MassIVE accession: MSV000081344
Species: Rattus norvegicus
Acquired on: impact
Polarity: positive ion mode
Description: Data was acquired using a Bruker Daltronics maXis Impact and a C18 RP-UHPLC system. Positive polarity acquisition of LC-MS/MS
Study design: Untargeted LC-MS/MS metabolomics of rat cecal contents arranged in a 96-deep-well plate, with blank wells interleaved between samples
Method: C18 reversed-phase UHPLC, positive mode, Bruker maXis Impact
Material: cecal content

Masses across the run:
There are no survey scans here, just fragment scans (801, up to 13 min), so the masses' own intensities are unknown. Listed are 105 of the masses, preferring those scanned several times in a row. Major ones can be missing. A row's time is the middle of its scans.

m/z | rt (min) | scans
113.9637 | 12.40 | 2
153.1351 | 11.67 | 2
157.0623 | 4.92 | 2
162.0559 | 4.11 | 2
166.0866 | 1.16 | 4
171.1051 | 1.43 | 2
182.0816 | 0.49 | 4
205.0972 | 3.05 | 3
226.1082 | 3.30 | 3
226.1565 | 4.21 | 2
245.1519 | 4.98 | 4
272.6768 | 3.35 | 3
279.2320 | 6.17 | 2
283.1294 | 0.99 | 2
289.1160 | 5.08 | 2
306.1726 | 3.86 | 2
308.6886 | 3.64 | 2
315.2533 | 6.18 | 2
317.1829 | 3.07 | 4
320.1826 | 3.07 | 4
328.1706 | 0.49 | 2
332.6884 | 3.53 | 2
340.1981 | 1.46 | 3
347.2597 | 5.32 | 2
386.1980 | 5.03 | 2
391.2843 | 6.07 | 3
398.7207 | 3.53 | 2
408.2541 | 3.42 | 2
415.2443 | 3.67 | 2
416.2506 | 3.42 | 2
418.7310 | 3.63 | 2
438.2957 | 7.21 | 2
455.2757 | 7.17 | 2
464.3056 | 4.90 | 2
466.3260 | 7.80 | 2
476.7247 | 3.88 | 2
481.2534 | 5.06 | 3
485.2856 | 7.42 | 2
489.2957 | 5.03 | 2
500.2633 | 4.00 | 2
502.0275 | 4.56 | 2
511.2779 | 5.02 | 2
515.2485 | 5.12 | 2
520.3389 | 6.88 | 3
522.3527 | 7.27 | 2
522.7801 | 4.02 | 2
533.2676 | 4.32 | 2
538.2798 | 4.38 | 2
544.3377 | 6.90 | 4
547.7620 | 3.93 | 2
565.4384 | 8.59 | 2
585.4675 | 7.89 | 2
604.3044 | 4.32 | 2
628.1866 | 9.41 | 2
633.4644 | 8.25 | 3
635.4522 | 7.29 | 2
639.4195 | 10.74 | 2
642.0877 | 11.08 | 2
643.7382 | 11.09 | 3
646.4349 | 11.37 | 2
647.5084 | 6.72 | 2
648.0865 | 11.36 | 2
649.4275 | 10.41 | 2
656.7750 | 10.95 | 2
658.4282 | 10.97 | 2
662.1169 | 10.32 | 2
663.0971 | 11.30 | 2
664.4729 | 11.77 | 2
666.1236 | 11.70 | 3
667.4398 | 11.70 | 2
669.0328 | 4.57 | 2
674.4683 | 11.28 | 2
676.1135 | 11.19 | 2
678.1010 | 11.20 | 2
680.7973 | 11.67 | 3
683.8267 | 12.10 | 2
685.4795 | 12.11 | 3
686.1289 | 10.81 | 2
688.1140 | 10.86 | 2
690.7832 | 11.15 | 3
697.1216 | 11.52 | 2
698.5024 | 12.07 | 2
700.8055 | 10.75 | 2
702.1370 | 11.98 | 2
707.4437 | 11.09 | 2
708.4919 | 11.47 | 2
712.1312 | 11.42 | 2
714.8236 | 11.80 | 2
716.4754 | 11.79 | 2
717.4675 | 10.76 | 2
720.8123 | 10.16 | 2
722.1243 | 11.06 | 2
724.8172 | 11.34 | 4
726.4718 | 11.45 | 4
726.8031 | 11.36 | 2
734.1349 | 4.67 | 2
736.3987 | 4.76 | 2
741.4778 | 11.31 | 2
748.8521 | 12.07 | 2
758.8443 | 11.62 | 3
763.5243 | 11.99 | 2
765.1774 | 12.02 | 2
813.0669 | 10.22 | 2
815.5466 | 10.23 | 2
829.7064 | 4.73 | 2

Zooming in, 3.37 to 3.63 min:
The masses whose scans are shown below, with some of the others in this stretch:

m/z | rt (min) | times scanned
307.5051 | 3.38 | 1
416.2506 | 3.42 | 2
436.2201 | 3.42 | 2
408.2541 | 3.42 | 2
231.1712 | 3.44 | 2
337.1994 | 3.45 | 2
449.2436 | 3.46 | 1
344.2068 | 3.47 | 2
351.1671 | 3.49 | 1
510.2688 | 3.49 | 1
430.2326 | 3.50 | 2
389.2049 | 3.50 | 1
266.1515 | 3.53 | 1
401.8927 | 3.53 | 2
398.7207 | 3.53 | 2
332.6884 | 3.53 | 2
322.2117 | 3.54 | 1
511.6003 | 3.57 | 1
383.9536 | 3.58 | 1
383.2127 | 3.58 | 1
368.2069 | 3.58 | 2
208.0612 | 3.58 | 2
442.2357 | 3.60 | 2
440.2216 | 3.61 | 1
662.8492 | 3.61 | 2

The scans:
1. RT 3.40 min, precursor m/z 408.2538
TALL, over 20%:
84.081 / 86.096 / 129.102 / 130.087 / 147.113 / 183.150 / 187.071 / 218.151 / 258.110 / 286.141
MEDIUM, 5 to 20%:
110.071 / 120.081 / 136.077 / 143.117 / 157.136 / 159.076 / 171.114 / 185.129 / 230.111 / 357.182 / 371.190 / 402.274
By mass alone: 86.096 C5H12N+, 84.081 C5H10N+.

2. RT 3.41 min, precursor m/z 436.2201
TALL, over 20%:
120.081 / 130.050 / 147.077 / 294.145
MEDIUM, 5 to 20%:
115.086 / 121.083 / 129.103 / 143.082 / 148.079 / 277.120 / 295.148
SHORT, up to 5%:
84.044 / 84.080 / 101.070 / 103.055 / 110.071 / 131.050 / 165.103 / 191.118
C20H30N5O6+; most likely C20H29N5O6 as [M+H]+. No structure assigned. Likely class: Polypeptides.
Fragment ions:
m/z 84.044 C4H6NO+
m/z 115.086 C5H11N2O+
m/z 120.081 C8H10N+
m/z 129.103 C6H13N2O+
m/z 130.050 C5H8NO3+
m/z 143.082 C6H11N2O2+
m/z 147.077 C5H11N2O3+
m/z 165.103 C9H13N2O+
m/z 191.118 C11H15N2O+
Ranked candidates for C20H29N5O6 [M+H]+:
20% CC(N)C(=O)NC(C)C(=O)NC(Cc1ccccc1)C(=O)NC(CCC(N)=O)C(=O)O (in silico)
80% other

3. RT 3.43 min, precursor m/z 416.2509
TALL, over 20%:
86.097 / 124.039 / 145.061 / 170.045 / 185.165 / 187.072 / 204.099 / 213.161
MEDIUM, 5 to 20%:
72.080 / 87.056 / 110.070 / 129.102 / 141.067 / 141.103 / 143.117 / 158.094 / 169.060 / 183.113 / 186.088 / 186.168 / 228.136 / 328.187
C18H34N5O6+; most likely C18H33N5O6 as [M+H]+. No structure assigned. Likely class: Polypeptides.
Fragment ions:
m/z 72.080 C4H10N+
m/z 86.097 C5H12N+
m/z 87.056 C3H7N2O+
m/z 110.070 C5H8N3+
m/z 124.039 C6H6NO2+
m/z 129.102 C6H13N2O+
m/z 141.067 C6H9N2O2+
m/z 141.103 C7H13N2O+
m/z 143.117 C7H15N2O+
m/z 145.061 C5H9N2O3+
m/z 169.060 C7H9N2O3+
m/z 183.113 C9H15N2O2+
m/z 185.165 C10H21N2O+
m/z 186.088 C7H12N3O3+
m/z 187.072 C7H11N2O4+
m/z 328.187 C15H26N3O5+ (loss of C3H8N2O)

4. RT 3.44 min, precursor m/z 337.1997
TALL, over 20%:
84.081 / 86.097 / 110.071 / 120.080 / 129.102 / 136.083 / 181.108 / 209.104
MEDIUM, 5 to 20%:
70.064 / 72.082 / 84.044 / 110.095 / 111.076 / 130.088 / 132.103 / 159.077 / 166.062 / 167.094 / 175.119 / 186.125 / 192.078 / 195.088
By mass alone: 132.103 C6H14NO2+, 86.097 C5H12N+, 84.081 C5H10N+, 72.082 C4H10N+, 70.064 C4H8N+.

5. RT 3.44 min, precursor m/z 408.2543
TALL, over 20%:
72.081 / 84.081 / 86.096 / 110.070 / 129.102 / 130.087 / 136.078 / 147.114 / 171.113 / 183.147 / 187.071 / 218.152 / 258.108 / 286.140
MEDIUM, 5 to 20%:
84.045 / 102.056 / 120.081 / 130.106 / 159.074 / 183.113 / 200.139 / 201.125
By mass alone: 102.056 C4H8NO2+, 86.096 C5H12N+, 84.081 C5H10N+, 84.045 C4H6NO+, 72.081 C4H10N+.

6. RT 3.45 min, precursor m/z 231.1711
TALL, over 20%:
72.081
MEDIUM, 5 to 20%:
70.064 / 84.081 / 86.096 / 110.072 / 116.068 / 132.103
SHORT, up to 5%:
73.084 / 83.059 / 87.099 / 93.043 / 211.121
C11H23N2O3+; most likely C11H22N2O3 as [M+H]+. No structure assigned.
Fragment ions:
m/z 70.064 C4H8N+ (loss of C7H15NO3)
m/z 72.081 C4H10N+ (loss of C7H13NO3)
m/z 84.081 C5H10N+ (loss of C6H13NO3)
m/z 86.096 C5H12N+ (loss of C6H11NO3)
m/z 132.103 C6H14NO2+ (loss of C5H9NO)

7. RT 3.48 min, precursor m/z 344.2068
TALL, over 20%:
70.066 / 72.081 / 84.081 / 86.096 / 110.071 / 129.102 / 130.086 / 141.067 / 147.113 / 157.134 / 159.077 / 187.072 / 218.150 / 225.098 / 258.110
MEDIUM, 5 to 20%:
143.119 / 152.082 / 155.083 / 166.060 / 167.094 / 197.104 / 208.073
By mass alone: 86.096 C5H12N+, 84.081 C5H10N+, 72.081 C4H10N+, 70.066 C4H8N+.

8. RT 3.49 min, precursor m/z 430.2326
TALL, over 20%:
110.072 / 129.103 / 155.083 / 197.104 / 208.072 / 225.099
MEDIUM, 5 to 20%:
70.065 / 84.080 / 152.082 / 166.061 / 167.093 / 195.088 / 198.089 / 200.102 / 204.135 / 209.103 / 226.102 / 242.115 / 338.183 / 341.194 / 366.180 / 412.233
Best ion formula, uncertain: C18H32N5O7+. This ion alone may not settle the call.
Fragment ions:
m/z 70.065 C4H8N+
m/z 84.080 C5H10N+
m/z 110.072 C5H8N3+
m/z 129.103 C6H13N2O+
m/z 152.082 C7H10N3O+
m/z 155.083 C7H11N2O2+
m/z 166.061 C7H8N3O2+
m/z 200.102 C8H14N3O3+
m/z 204.135 C8H18N3O3+
m/z 208.072 C9H10N3O3+
m/z 338.183 C15H24N5O4+ (loss of C3H8O3)
m/z 366.180 C16H24N5O5+

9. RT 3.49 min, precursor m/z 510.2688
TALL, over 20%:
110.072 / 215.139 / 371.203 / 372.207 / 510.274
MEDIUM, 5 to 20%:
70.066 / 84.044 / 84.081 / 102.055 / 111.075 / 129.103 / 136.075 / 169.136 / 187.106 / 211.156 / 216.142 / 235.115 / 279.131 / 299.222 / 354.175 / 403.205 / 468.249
By mass alone: 102.055 C4H8NO2+, 84.081 C5H10N+, 70.066 C4H8N+.

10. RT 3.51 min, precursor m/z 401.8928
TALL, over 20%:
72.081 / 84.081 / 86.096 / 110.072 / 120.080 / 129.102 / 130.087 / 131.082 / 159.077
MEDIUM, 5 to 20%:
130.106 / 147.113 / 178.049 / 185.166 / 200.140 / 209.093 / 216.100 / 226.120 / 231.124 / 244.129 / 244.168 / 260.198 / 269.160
By mass alone: 86.096 C5H12N+, 84.081 C5H10N+, 72.081 C4H10N+.

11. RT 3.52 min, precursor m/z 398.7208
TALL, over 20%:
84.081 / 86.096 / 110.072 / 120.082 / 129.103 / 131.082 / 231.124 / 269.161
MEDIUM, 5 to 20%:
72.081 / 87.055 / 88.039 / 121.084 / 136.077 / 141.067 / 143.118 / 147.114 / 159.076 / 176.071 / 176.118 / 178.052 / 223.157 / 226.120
By mass alone: 88.039 C3H6NO2+, 87.055 C3H7N2O+, 86.096 C5H12N+, 84.081 C5H10N+, 72.081 C4H10N+.

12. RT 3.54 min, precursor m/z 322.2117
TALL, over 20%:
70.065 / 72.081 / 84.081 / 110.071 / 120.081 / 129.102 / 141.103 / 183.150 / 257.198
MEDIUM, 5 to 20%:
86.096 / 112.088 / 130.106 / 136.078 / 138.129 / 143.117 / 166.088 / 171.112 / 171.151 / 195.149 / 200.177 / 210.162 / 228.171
By mass alone: 171.151 C9H19N2O+, 138.129 C9H16N+, 86.096 C5H12N+, 84.081 C5H10N+, 72.081 C4H10N+, 70.065 C4H8N+. Formula candidates: C17H28N3O3+, score 0.44.

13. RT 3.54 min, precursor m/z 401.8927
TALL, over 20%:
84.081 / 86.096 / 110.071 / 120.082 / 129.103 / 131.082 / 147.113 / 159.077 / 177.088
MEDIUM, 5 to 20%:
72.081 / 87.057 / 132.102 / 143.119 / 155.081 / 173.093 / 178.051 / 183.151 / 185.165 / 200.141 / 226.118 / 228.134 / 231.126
By mass alone: 87.057 C3H7N2O+, 86.096 C5H12N+, 84.081 C5H10N+, 72.081 C4H10N+.

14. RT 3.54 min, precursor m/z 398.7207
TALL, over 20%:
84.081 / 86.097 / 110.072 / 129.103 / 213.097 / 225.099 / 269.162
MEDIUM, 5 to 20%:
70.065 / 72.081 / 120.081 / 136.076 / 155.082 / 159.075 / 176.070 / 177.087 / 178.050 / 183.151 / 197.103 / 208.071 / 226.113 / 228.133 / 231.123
By mass alone: 86.097 C5H12N+, 84.081 C5H10N+, 72.081 C4H10N+, 70.065 C4H8N+.

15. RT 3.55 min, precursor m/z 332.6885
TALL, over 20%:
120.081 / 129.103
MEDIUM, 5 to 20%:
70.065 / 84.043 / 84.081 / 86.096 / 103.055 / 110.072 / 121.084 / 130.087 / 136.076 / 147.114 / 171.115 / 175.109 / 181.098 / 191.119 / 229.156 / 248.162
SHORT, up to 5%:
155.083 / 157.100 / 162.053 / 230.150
By mass alone: 86.096 C5H12N+, 84.081 C5H10N+, 70.065 C4H8N+.

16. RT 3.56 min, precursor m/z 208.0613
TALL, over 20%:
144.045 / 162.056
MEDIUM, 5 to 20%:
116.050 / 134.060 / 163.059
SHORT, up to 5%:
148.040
C10H10NO4+; most likely C10H9NO4 as [M+H]+. No structure assigned. Likely class: Indoles and derivatives. A better scan would help confirm this.
Fragment ions:
m/z 116.050 C8H6N+ (loss of C2H4O4)
m/z 134.060 C8H8NO+ (loss of C2H2O3)
m/z 144.045 C9H6NO+ (loss of CH2O2 + H2O)
m/z 148.040 C8H6NO2+ (loss of C2H4O2)
m/z 162.056 C9H8NO2+ (loss of CH2O2)
Ranked candidates for C10H9NO4 [M+H]+:
12% 2-(7-hydroxy-2-oxo-1,3-dihydroindol-3-yl)acetic acid, O=C(O)CC1C(=O)Nc2c(O)cccc21
4% 2-(6-hydroxy-2-oxo-1,3-dihydroindol-3-yl)acetic acid, O=C(O)CC1C(=O)Nc2cc(O)ccc21
3% 2-(5-hydroxy-2-oxo-1,3-dihydroindol-3-yl)acetic acid, O=C(O)CC1C(=O)Nc2ccc(O)cc21 (in silico)
81% other

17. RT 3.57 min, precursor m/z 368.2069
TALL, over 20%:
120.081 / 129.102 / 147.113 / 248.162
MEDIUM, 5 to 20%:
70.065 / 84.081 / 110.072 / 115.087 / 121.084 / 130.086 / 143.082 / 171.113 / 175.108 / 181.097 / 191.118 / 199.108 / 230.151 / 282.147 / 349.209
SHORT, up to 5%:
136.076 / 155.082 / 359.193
By mass alone: 115.087 C5H11N2O+, 84.081 C5H10N+, 70.065 C4H8N+. Formula candidates: C20H26N5O2+, score 0.30.

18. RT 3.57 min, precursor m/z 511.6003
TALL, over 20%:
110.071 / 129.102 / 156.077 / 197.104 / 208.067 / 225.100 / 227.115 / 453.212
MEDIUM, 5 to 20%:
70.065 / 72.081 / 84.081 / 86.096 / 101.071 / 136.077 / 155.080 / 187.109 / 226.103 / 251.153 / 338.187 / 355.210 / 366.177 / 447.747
By mass alone: 101.071 C4H9N2O+, 86.096 C5H12N+, 84.081 C5H10N+, 72.081 C4H10N+, 70.065 C4H8N+.

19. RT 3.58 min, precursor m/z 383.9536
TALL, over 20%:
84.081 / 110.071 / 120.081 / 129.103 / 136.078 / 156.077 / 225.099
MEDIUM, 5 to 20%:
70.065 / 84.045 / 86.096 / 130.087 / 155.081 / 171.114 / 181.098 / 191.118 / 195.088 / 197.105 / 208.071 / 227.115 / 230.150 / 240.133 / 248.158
By mass alone: 86.096 C5H12N+, 84.081 C5H10N+, 70.065 C4H8N+.

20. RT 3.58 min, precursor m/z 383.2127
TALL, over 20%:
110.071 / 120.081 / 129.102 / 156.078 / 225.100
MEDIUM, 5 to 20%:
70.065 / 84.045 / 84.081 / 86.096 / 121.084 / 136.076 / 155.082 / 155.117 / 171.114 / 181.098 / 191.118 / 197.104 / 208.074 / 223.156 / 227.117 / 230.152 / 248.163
By mass alone: 86.096 C5H12N+, 84.081 C5H10N+, 70.065 C4H8N+.

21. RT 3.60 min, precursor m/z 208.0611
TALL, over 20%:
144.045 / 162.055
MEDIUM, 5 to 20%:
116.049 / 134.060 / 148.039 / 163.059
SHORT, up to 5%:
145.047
C10H10NO4+; most likely C10H9NO4 as [M+H]+. No structure assigned. Likely class: Indoles and derivatives.
Fragment ions:
m/z 116.049 C8H6N+ (loss of C2H4O4)
m/z 134.060 C8H8NO+ (loss of C2H2O3)
m/z 144.045 C9H6NO+ (loss of CH2O2 + H2O)
m/z 148.039 C8H6NO2+ (loss of C2H4O2)
m/z 162.055 C9H8NO2+ (loss of CH2O2)
Ranked candidates for C10H9NO4 [M+H]+:
14% 2-(7-hydroxy-2-oxo-1,3-dihydroindol-3-yl)acetic acid, O=C(O)CC1C(=O)Nc2c(O)cccc21
5% 2-(6-hydroxy-2-oxo-1,3-dihydroindol-3-yl)acetic acid, O=C(O)CC1C(=O)Nc2cc(O)ccc21
3% 2-(5-hydroxy-2-oxo-1,3-dihydroindol-3-yl)acetic acid, O=C(O)CC1C(=O)Nc2ccc(O)cc21 (in silico)
78% other

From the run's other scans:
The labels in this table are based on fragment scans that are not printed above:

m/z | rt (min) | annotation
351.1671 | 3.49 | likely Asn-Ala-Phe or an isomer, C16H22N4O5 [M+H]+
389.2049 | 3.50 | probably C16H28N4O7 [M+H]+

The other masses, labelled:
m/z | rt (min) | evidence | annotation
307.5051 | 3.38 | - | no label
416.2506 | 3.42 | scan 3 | probably C18H33N5O6 [M+H]+
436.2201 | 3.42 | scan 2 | probably C20H29N5O6 [M+H]+
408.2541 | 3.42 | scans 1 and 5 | no label
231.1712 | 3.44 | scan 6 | probably C11H22N2O3 [M+H]+
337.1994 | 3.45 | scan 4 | no label
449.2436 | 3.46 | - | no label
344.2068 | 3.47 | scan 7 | no label
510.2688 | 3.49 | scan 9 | no label
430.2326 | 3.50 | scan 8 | tentatively C18H32N5O7+
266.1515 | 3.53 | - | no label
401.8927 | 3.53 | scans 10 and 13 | no label
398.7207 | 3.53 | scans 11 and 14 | no label
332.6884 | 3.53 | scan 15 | no label
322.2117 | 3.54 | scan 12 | no label
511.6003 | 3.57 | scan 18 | no label
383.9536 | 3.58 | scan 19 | no label
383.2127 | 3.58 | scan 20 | no label
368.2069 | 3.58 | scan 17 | no label
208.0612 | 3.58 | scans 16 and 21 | probably C10H9NO4 [M+H]+
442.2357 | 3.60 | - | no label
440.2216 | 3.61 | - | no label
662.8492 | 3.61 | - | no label